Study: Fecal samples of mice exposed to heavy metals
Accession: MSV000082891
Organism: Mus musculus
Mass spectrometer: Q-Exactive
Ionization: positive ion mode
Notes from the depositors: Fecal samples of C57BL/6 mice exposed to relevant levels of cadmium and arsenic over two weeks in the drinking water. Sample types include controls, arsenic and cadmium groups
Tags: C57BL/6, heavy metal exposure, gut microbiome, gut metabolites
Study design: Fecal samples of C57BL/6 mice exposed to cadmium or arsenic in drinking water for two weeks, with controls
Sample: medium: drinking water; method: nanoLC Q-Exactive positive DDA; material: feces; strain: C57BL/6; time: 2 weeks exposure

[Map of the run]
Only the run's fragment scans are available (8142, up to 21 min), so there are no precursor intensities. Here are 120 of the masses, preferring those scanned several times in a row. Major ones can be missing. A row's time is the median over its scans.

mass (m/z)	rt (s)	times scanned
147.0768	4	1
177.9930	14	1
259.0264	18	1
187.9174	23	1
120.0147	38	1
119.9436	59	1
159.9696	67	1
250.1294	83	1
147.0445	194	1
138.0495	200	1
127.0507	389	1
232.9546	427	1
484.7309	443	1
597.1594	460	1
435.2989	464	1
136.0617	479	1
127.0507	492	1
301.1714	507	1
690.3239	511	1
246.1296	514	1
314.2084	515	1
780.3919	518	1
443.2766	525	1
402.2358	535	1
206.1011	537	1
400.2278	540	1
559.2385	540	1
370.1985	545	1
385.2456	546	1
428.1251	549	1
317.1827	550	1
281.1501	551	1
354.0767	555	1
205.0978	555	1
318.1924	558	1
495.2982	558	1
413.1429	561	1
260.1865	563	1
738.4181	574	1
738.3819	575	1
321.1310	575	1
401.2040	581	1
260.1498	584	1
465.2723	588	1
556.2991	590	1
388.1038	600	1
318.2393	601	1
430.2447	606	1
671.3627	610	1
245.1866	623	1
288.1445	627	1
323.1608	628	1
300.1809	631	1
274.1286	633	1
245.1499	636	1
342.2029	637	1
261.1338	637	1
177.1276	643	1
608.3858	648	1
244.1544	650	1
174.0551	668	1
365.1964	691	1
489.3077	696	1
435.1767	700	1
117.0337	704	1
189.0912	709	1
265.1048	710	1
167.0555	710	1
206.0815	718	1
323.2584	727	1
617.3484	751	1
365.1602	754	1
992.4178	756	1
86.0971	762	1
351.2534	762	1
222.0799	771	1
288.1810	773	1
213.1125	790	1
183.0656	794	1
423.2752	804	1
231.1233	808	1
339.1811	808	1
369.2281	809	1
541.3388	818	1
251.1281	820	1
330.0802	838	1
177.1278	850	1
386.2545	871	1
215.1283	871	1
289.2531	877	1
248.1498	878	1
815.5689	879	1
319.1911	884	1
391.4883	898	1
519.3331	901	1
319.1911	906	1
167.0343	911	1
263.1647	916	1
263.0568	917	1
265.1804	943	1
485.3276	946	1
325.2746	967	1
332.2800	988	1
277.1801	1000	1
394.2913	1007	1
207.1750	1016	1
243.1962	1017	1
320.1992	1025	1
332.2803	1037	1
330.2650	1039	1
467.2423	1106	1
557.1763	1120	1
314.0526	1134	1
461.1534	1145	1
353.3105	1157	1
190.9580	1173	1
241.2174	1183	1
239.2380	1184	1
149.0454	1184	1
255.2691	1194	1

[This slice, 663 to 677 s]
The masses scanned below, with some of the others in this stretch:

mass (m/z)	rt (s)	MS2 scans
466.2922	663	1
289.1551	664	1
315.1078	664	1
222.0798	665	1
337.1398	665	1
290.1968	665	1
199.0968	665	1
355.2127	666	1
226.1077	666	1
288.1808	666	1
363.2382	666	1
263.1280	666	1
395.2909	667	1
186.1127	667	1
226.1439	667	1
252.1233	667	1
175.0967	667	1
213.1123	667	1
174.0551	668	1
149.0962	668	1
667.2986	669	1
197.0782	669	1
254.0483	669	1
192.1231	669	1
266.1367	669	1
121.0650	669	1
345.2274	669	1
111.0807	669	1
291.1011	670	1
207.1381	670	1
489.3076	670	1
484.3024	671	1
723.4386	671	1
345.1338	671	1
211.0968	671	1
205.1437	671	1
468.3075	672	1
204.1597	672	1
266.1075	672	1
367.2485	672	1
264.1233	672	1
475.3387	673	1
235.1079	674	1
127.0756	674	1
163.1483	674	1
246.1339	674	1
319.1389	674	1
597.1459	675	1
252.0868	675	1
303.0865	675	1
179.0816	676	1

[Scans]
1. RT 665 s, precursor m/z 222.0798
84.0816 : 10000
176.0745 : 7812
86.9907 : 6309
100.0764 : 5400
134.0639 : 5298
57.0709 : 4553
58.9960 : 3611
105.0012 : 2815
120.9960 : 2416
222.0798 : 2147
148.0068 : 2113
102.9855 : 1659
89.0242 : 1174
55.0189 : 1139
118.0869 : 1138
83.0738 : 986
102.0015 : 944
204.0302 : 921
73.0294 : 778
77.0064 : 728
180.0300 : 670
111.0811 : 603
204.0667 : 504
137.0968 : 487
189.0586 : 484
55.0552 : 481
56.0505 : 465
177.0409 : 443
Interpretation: C8H16NO4S+; most likely C8H15NO4S as [M+H]+. No structure assigned. Confidence 0.91.
Assigned peaks:
- 55.0189 C3H3O+
- 55.0552 C4H7+
- 56.0505 C3H6N+
- 57.0709 C4H9+
- 58.9960 C2H3S+
- 73.0294 C3H5O2+
- 77.0064 C2H5OS+
- 84.0816 C5H10N+
- 86.9907 C3H3OS+
- 89.0242 C3H5O3+
- 100.0764 C5H10NO+
- 102.0015 C3H4NOS+
- 102.9855 C3H3O2S+
- 105.0012 C3H5O2S+
- 111.0811 C7H11O+
- 118.0869 C5H12NO2+
- 120.9960 C3H5O3S+
- 134.0639 C5H12NOS+
- 148.0068 C4H6NO3S+
- 176.0745 C7H14NO2S+
- 222.0798 precursor

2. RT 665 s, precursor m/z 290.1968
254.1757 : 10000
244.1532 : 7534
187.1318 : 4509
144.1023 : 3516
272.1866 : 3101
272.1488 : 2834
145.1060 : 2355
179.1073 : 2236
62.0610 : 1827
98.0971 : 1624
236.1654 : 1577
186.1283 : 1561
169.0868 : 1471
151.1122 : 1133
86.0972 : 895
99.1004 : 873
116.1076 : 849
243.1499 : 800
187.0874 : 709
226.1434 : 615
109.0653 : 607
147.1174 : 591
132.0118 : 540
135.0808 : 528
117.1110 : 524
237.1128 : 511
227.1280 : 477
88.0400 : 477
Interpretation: Best ion formula, uncertain: C14H28NO5+. This ion alone may not settle the call. Confidence 0.80.
Assigned peaks:
- 62.0610 C2H8NO+
- 86.0972 C5H12N+
- 88.0400 C3H6NO2+
- 98.0971 C6H12N+
- 109.0653 C7H9O+
- 116.1076 C6H14NO+
- 135.0808 C9H11O+
- 144.1023 C7H14NO2+
- 147.1174 C11H15+
- 151.1122 C10H15O+
- 179.1073 C11H15O2+
- 186.1283 C13H16N+
- 227.1280 C12H19O4+
- 236.1654 C14H22NO2+
- 254.1757 C14H24NO3+
- 272.1866 C14H26NO4+

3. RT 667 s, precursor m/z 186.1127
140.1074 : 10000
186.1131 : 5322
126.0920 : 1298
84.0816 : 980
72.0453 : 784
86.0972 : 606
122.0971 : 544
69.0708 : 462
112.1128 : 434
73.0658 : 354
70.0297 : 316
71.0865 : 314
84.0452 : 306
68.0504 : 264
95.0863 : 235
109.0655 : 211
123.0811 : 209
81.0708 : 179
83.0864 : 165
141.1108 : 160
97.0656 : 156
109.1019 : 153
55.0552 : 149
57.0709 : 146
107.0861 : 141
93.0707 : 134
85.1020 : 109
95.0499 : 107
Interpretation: C9H16NO3+; most likely C9H15NO3 as [M+H]+. No structure assigned. Confidence 0.89.
Assigned peaks:
- 69.0708 C5H9+
- 72.0453 C3H6NO+
- 84.0816 C5H10N+
- 86.0972 C5H12N+
- 112.1128 C7H14N+
- 122.0971 C8H12N+
- 126.0920 C7H12NO+
- 140.1074 C8H14NO+
- 186.1131 precursor

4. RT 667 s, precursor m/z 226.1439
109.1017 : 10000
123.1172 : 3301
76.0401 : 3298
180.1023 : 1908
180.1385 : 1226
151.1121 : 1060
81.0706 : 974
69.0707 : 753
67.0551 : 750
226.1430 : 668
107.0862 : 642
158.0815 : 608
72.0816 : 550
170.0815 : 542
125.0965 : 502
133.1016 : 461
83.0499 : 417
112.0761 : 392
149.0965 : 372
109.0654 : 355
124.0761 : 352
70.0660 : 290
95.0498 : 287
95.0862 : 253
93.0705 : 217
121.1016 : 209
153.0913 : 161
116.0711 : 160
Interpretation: Ion formula C12H20NO3+; adduct and structure open. Confidence 1.00. Likely class: Carboxylic acids and derivatives.
Assigned peaks:
- 67.0551 C5H7+
- 69.0707 C5H9+
- 72.0816 C4H10N+
- 76.0401 C2H6NO2+
- 81.0706 C6H9+
- 83.0499 C5H7O+
- 107.0862 C8H11+
- 109.1017 C8H13+
- 123.1172 C9H15+
- 125.0965 C8H13O+
- 133.1016 C10H13+
- 151.1121 C10H15O+
- 158.0815 C7H12NO3+
- 170.0815 C8H12NO3+
- 180.1023 C10H14NO2+
- 180.1385 C11H18NO+
- 226.1430 precursor

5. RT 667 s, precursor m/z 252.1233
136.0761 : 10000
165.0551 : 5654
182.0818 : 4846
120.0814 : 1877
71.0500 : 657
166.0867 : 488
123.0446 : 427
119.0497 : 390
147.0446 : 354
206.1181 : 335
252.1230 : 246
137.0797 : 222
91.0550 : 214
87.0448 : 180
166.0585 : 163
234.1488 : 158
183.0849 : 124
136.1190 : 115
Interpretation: Putatively Tyr-C4:0 (C13H17NO4, [M+H]+): CCCC(=O)NC(Cc1ccc(O)cc1)C(=O)O.
Assigned peaks:
- 71.0500 C4H7O+ (*C(=O)CCC)
- 87.0448 C4H7O2+
- 91.0550 C7H7+ benzyl/tropylium
- 119.0497 C8H7O+
- 120.0814 C8H10N+ phenylalanine immonium
- 123.0446 C7H7O2+
- 136.0761 C8H10NO+ tyrosine immonium
- 147.0446 C9H7O2+
- 165.0551 C9H9O3+ (*C(Cc1ccc(O)cc1)C(=O)O)
- 166.0867 C9H12NO2+
- 182.0818 C9H12NO3+ (*NC(Cc1ccc(O)cc1)C(=O)O)
- 206.1181 C12H16NO2+
- 252.1230 precursor

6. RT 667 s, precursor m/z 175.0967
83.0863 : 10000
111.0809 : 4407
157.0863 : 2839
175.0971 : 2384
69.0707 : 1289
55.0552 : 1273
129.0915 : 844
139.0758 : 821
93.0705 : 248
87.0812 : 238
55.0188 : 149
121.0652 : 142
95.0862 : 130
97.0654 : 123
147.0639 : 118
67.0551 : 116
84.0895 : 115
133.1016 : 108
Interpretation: C8H14O4, seen as [M+H]+. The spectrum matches Suberic acid, OC(=O)CCCCCCC(=O)O (MSI level 2). In shorthand, FA 8:1;O2.
Assigned peaks:
- 55.0188 C3H3O+
- 55.0552 C4H7+
- 67.0551 C5H7+
- 69.0707 C5H9+
- 83.0863 C6H11+
- 87.0812 C5H11O+
- 93.0705 C7H9+
- 95.0862 C7H11+
- 97.0654 C6H9O+
- 111.0809 C7H11O+
- 121.0652 C8H9O+
- 129.0915 C7H13O2+
- 139.0758 C8H11O2+
- 157.0863 C8H13O3+
- 175.0971 precursor

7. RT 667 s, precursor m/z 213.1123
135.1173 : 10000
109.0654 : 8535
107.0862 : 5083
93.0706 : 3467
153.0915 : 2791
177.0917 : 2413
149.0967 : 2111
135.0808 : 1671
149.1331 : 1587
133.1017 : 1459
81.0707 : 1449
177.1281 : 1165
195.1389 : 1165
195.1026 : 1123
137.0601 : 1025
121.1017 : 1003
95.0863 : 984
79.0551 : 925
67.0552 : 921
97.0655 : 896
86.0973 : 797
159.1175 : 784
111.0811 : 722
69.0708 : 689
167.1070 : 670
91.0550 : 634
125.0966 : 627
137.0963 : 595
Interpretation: Ion formula C11H17O4+; adduct and structure open. Confidence 0.99.
Assigned peaks:
- 67.0552 C5H7+
- 69.0708 C5H9+
- 79.0551 C6H7+
- 81.0707 C6H9+
- 91.0550 C7H7+
- 93.0706 C7H9+
- 95.0863 C7H11+
- 97.0655 C6H9O+
- 107.0862 C8H11+
- 109.0654 C7H9O+
- 111.0811 C7H11O+
- 121.1017 C9H13+
- 125.0966 C8H13O+
- 133.1017 C10H13+
- 135.0808 C9H11O+
- 135.1173 C10H15+
- 137.0601 C8H9O2+
- 137.0963 C9H13O+
- 149.0967 C10H13O+
- 153.0915 C9H13O2+
- 167.1070 C10H15O2+
- 177.0917 C11H13O2+
- 195.1026 C11H15O3+

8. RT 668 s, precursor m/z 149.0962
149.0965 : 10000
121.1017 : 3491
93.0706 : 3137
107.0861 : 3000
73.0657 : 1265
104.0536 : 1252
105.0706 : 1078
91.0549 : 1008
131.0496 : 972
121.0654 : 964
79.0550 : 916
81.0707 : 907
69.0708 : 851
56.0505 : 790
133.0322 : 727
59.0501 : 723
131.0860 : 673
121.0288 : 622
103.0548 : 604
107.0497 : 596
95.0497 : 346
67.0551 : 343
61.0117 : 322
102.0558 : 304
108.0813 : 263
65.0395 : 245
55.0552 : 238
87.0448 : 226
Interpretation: Ion formula C10H13O+; adduct and structure open. Confidence 1.00.
Assigned peaks:
- 55.0552 C4H7+
- 59.0501 C3H7O+
- 65.0395 C5H5+
- 67.0551 C5H7+
- 69.0708 C5H9+
- 73.0657 C4H9O+
- 79.0550 C6H7+
- 81.0707 C6H9+
- 91.0549 C7H7+
- 93.0706 C7H9+
- 95.0497 C6H7O+
- 103.0548 C8H7+
- 105.0706 C8H9+
- 107.0497 C7H7O+
- 107.0861 C8H11+
- 121.0654 C8H9O+
- 121.1017 C9H13+
- 131.0860 C10H11+
- 149.0965 precursor

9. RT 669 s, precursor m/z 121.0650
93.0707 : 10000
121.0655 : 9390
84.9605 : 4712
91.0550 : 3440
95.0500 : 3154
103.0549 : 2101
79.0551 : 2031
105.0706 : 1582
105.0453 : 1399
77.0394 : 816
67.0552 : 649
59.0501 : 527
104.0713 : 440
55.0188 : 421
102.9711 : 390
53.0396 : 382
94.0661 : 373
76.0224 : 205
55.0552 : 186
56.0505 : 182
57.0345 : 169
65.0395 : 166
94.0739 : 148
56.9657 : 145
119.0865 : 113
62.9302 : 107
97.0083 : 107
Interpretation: Ion formula C8H9O+; adduct and structure open. Confidence 1.00.
Assigned peaks:
- 55.0188 C3H3O+
- 67.0552 C5H7+
- 77.0394 C6H5+
- 79.0551 C6H7+
- 91.0550 C7H7+
- 93.0707 C7H9+
- 95.0500 C6H7O+
- 103.0549 C8H7+
- 121.0655 precursor

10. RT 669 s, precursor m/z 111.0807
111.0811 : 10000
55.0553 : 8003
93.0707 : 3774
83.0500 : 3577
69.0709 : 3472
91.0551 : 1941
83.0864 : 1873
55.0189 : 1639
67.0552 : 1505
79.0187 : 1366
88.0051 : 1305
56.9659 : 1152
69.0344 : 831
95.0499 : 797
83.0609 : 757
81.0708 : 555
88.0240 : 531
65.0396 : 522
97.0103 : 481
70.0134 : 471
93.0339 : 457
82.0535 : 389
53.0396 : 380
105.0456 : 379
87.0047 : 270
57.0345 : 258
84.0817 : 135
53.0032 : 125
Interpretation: Ion formula C7H11O+; adduct and structure open. May be an in-source fragment. Confidence 0.99.
Assigned peaks:
- 53.0396 C4H5+
- 55.0189 C3H3O+
- 55.0553 C4H7+
- 65.0396 C5H5+
- 67.0552 C5H7+
- 69.0344 C4H5O+
- 69.0709 C5H9+
- 81.0708 C6H9+
- 83.0500 C5H7O+
- 83.0864 C6H11+
- 93.0707 C7H9+
- 95.0499 C6H7O+
- 111.0811 precursor

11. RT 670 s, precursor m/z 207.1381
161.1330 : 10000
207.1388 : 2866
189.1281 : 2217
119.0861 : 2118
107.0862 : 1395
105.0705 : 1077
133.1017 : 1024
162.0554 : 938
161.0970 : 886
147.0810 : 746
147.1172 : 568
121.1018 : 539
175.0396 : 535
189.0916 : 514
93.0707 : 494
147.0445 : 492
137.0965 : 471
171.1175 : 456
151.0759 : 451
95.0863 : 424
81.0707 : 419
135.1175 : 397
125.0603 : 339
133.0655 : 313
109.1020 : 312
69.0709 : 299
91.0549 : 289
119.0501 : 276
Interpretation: Ion formula C13H19O2+; adduct and structure open. Confidence 1.00.
Assigned peaks:
- 81.0707 C6H9+
- 93.0707 C7H9+
- 95.0863 C7H11+
- 105.0705 C8H9+
- 107.0862 C8H11+
- 119.0861 C9H11+
- 121.1018 C9H13+
- 133.1017 C10H13+
- 137.0965 C9H13O+
- 147.0810 C10H11O+
- 147.1172 C11H15+
- 151.0759 C9H11O2+
- 161.0970 C11H13O+
- 161.1330 C12H17+
- 171.1175 C13H15+
- 189.1281 C13H17O+
- 207.1388 precursor

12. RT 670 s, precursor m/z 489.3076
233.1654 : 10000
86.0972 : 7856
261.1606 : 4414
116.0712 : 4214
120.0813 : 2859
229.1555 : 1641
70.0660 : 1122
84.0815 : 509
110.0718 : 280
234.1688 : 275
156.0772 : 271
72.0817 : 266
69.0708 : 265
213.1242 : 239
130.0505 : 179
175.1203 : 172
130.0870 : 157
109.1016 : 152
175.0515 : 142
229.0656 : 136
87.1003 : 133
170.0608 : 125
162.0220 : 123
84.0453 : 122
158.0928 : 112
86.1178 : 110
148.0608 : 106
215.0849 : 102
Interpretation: Ion formula C26H41N4O5+; adduct and structure open. Confidence 1.00. Likely class: Polypeptides.
Assigned peaks:
- 70.0660 C4H8N+
- 84.0815 C5H10N+
- 86.0972 C5H12N+
- 116.0712 C5H10NO2+
- 120.0813 C8H10N+
- 229.1555 C11H21N2O3+
- 233.1654 C14H21N2O+
- 261.1606 C15H21N2O2+

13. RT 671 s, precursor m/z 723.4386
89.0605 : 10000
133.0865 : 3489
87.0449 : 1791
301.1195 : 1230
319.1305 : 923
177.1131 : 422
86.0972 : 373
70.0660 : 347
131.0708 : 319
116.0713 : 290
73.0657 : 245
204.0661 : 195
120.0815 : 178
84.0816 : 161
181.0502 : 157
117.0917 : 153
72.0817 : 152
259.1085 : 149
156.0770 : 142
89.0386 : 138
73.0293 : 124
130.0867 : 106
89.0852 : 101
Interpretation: Likely HO-PEG16-OH, OCCOCCOCCOCCOCCOCCOCCOCCOCCOCCOCCOCCOCCOCCOCCOCCO (C32H66O17, [M+H]+). Confidence 0.74. Likely class: Organooxygen compounds.
Chance of each structure for C32H66O17 [M+H]+:
- HO-PEG16-OH, OCCOCCOCCOCCOCCOCCOCCOCCOCCOCCOCCOCCOCCOCCOCCOCCO, p=74%
- other, p=26%
Assigned peaks:
- 87.0449 C4H7O2+
- 89.0605 C4H9O2+ (*CCOCCO)
- 133.0865 C6H13O3+ (*CCOCCOCCO)
- 177.1131 C8H17O4+ (*CCOCCOCCOCCO)

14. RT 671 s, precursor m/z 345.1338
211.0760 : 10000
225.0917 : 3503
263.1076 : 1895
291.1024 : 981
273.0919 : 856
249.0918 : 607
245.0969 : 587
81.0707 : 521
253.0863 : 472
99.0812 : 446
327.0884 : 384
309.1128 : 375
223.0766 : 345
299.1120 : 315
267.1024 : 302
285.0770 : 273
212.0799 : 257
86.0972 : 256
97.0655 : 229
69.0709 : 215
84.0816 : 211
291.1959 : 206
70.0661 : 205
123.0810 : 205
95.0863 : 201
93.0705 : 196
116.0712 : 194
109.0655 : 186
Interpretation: C19H21O6+; most likely C19H20O6 as [M+H]+. No structure assigned. Confidence 0.79.
Chance of each structure for C19H20O6 [M+H]+:
- carpinontriol B, O=C1CCc2ccc(O)c(c2)-c2cc(ccc2O)CC(O)C(O)C1O, p=9%
- O=C1CC(O)Cc2ccc(O)c(c2)-c2cc(ccc2O)CC(O)C1O, p=5%
- Carpinontriol A, O=C1CC(O)C(O)Cc2ccc(O)c(c2)-c2cc(ccc2O)CC1O, p=4%
- other, p=82%
Assigned peaks:
- 81.0707 C6H9+
- 99.0812 C6H11O+
- 211.0760 C14H11O2+
- 225.0917 C15H13O2+
- 245.0969 C18H13O+
- 249.0918 C17H13O2+
- 253.0863 C16H13O3+
- 263.1076 C18H15O2+
- 273.0919 C19H13O2+
- 291.1024 C19H15O3+

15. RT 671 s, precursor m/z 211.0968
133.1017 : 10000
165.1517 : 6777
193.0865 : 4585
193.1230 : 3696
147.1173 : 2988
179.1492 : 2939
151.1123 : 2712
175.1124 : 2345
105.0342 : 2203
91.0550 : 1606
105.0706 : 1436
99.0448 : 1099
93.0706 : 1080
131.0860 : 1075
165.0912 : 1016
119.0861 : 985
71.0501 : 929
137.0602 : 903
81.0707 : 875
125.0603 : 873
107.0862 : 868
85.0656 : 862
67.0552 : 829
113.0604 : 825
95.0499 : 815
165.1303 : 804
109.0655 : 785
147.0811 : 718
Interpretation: C11H15O4+; most likely C11H14O4 as [M+H]+. No structure assigned. Confidence 0.90.
Assigned peaks:
- 67.0552 C5H7+
- 71.0501 C4H7O+
- 81.0707 C6H9+
- 85.0656 C5H9O+
- 91.0550 C7H7+
- 93.0706 C7H9+
- 95.0499 C6H7O+
- 99.0448 C5H7O2+
- 105.0342 C7H5O+
- 105.0706 C8H9+
- 107.0862 C8H11+
- 109.0655 C7H9O+
- 113.0604 C6H9O2+
- 119.0861 C9H11+
- 125.0603 C7H9O2+
- 131.0860 C10H11+
- 133.1017 C10H13+
- 137.0602 C8H9O2+
- 147.0811 C10H11O+
- 165.0912 C10H13O2+
- 193.0865 C11H13O3+

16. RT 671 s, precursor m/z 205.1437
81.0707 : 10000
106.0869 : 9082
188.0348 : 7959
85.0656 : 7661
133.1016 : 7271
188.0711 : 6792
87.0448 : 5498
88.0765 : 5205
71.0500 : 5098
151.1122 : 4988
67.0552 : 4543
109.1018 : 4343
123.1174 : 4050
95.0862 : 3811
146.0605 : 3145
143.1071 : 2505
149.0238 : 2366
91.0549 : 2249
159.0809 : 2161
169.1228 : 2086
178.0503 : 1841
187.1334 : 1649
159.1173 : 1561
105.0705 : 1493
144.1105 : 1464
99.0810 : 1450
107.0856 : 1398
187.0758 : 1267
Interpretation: Ion formula C10H21O4+; adduct and structure open. Confidence 1.00.
Assigned peaks:
- 67.0552 C5H7+
- 71.0500 C4H7O+
- 81.0707 C6H9+
- 85.0656 C5H9O+
- 87.0448 C4H7O2+
- 91.0549 C7H7+
- 95.0862 C7H11+
- 99.0810 C6H11O+
- 105.0705 C8H9+
- 107.0856 C8H11+
- 109.1018 C8H13+
- 123.1174 C9H15+
- 133.1016 C10H13+
- 143.1071 C8H15O2+
- 151.1122 C10H15O+
- 169.1228 C10H17O2+
- 187.1334 C10H19O3+

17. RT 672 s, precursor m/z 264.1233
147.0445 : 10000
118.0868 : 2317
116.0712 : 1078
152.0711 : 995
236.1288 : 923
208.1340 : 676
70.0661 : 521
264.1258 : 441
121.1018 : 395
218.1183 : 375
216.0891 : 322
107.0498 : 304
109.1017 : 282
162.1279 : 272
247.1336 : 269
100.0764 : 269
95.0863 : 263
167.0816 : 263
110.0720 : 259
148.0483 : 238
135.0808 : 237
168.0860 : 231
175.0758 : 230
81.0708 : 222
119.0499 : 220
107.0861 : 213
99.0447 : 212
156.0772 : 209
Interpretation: C14H18NO4+; most likely C14H17NO4 as [M+H]+. No structure assigned. Confidence 0.76.
Assigned peaks:
- 70.0661 C4H8N+
- 116.0712 C5H10NO2+
- 118.0868 C5H12NO2+
- 147.0445 C9H7O2+
- 152.0711 C8H10NO2+
- 208.1340 C12H18NO2+
- 236.1288 C13H18NO3+
- 264.1258 precursor

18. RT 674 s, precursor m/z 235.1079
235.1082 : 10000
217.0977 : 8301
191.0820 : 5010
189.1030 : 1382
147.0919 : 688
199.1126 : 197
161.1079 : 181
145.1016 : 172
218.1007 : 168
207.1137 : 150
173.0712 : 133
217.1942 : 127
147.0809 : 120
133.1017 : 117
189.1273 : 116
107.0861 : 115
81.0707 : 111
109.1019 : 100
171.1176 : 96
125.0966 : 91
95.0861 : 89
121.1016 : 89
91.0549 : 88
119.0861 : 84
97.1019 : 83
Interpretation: Ion formula C12H15N2O3+; adduct and structure open. Confidence 1.00.
Assigned peaks:
- 147.0919 C9H11N2+
- 189.1030 C11H13N2O+
- 191.0820 C10H11N2O2+
- 217.0977 C12H13N2O2+
- 235.1082 precursor

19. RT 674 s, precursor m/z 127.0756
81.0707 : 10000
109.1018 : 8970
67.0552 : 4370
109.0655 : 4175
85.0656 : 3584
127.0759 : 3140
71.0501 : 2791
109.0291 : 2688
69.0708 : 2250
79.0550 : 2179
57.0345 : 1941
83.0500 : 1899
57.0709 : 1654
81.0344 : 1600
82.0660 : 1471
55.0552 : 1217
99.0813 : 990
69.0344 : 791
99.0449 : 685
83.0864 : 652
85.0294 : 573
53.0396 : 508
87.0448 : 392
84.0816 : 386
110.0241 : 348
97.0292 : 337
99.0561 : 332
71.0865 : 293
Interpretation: Ion formula C7H11O2+; adduct and structure open. Confidence 1.00.
Assigned peaks:
- 53.0396 C4H5+
- 55.0552 C4H7+
- 57.0345 C3H5O+
- 57.0709 C4H9+
- 67.0552 C5H7+
- 69.0344 C4H5O+
- 69.0708 C5H9+
- 71.0501 C4H7O+
- 79.0550 C6H7+
- 81.0344 C5H5O+
- 81.0707 C6H9+
- 83.0500 C5H7O+
- 83.0864 C6H11+
- 85.0294 C4H5O2+
- 85.0656 C5H9O+
- 99.0449 C5H7O2+
- 99.0813 C6H11O+
- 109.0655 C7H9O+
- 127.0759 precursor

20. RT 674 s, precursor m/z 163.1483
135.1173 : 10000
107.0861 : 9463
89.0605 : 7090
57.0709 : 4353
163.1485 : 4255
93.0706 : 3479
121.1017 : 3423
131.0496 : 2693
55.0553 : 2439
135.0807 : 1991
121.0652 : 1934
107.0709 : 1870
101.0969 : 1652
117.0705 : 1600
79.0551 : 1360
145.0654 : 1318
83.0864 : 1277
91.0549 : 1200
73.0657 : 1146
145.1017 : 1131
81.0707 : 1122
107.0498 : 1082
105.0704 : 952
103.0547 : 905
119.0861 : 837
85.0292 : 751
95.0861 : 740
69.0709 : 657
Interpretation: Ion formula C12H19+; adduct and structure open. May be an in-source fragment. Confidence 0.98.
Assigned peaks:
- 55.0553 C4H7+
- 57.0709 C4H9+
- 69.0709 C5H9+
- 79.0551 C6H7+
- 81.0707 C6H9+
- 83.0864 C6H11+
- 91.0549 C7H7+
- 93.0706 C7H9+
- 95.0861 C7H11+
- 105.0704 C8H9+
- 107.0861 C8H11+
- 119.0861 C9H11+
- 121.1017 C9H13+
- 135.1173 C10H15+
- 163.1485 precursor

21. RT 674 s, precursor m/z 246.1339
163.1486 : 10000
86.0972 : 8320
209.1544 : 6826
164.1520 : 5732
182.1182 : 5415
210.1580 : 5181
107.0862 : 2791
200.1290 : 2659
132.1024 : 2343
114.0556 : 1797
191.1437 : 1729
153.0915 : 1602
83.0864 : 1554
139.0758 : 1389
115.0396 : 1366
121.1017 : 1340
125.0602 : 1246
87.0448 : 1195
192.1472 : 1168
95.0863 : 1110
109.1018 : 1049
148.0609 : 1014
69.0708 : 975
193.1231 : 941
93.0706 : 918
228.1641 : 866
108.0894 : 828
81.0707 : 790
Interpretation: C11H20NO5+; most likely C11H19NO5 as [M+H]+. No structure assigned. Confidence 0.98. Likely class: Carboxylic acids and derivatives.
Assigned peaks:
- 69.0708 C5H9+
- 81.0707 C6H9+
- 83.0864 C6H11+
- 86.0972 C5H12N+
- 87.0448 C4H7O2+
- 93.0706 C7H9+
- 95.0863 C7H11+
- 107.0862 C8H11+
- 109.1018 C8H13+
- 114.0556 C5H8NO2+
- 115.0396 C5H7O3+
- 121.1017 C9H13+
- 125.0602 C7H9O2+
- 132.1024 C6H14NO2+
- 139.0758 C8H11O2+
- 148.0609 C5H10NO4+
- 153.0915 C9H13O2+
- 182.1182 C10H16NO2+
- 200.1290 C10H18NO3+

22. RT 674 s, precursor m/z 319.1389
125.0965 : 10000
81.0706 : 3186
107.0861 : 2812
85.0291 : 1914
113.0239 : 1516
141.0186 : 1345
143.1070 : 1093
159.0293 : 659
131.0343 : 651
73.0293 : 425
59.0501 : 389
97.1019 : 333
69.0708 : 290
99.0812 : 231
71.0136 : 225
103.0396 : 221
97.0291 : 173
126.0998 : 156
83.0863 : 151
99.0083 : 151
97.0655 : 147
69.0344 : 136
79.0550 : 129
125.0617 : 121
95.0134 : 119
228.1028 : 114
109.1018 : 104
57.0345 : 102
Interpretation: Ion formula C14H23O8+; adduct and structure open. Confidence 0.99.
Assigned peaks:
- 73.0293 C3H5O2+
- 81.0706 C6H9+
- 85.0291 C4H5O2+
- 107.0861 C8H11+
- 113.0239 C5H5O3+
- 125.0965 C8H13O+
- 131.0343 C5H7O4+
- 141.0186 C6H5O4+
- 143.1070 C8H15O2+
- 159.0293 C6H7O5+

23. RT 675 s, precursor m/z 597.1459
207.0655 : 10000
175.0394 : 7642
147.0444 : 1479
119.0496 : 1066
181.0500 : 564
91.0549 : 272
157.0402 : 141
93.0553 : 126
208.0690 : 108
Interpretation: Best ion formula, uncertain: C26H29O16+. Confidence 0.79. Likely class: Organooxygen compounds.
Assigned peaks:
- 119.0496 C8H7O+
- 147.0444 C9H7O2+
- 175.0394 C10H7O3+
- 181.0500 C9H9O4+
- 207.0655 C11H11O4+

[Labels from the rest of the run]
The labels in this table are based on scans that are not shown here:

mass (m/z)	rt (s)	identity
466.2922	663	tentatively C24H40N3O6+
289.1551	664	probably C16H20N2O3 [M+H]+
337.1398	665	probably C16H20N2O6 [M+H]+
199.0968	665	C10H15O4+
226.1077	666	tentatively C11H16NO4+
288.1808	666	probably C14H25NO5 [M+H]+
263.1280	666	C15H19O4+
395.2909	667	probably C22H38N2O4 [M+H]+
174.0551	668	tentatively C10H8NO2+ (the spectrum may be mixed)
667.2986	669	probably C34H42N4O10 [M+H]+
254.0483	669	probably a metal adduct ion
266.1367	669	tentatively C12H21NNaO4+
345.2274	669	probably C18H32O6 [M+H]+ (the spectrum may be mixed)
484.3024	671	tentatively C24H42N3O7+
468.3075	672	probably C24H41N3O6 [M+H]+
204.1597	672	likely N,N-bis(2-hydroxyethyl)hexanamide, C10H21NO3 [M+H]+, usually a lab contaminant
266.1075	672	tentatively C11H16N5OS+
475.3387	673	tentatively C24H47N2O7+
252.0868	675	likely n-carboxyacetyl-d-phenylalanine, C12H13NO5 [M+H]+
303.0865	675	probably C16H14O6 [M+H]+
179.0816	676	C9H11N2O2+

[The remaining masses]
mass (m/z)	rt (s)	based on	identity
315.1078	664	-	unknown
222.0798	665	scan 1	probably C8H15NO4S [M+H]+
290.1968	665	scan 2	tentatively C14H28NO5+
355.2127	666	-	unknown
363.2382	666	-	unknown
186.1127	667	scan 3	probably C9H15NO3 [M+H]+
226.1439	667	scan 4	C12H20NO3+
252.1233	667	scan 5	putatively Tyr-C4:0, C13H17NO4 [M+H]+
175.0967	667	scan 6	putatively Suberic acid, C8H14O4 [M+H]+
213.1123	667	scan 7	C11H17O4+
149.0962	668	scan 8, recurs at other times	C10H13O+ (perhaps background, or a peak's tail)
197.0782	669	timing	probably [M+Na]+ of the molecule that gives 175.0967 (putatively Suberic acid)
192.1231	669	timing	probably [M+NH4]+ of the molecule that gives 175.0967 (putatively Suberic acid)
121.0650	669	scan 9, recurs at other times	C8H9O+ (perhaps background, or a peak's tail)
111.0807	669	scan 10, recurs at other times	C7H11O+ (perhaps background, or a peak's tail)
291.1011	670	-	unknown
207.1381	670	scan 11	C13H19O2+
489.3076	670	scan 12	C26H41N4O5+
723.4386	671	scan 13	likely HO-PEG16-OH, C32H66O17 [M+H]+, usually a lab contaminant
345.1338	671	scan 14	probably C19H20O6 [M+H]+
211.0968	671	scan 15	probably C11H14O4 [M+H]+
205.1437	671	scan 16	C10H21O4+
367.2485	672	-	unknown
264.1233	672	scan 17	probably C14H17NO4 [M+H]+
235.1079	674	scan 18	C12H15N2O3+
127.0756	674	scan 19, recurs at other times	C7H11O2+ (perhaps background, or a peak's tail)
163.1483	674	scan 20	probably C12H19+
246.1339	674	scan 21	probably C11H19NO5 [M+H]+
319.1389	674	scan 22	C14H23O8+
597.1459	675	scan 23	tentatively C26H29O16+

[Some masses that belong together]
- At 667 s, 3 masses probably come from one molecule, putatively Suberic acid (C8H14O4): 175.0967 [M+H]+, 197.0782 [M+Na]+ and 192.1231 [M+NH4]+.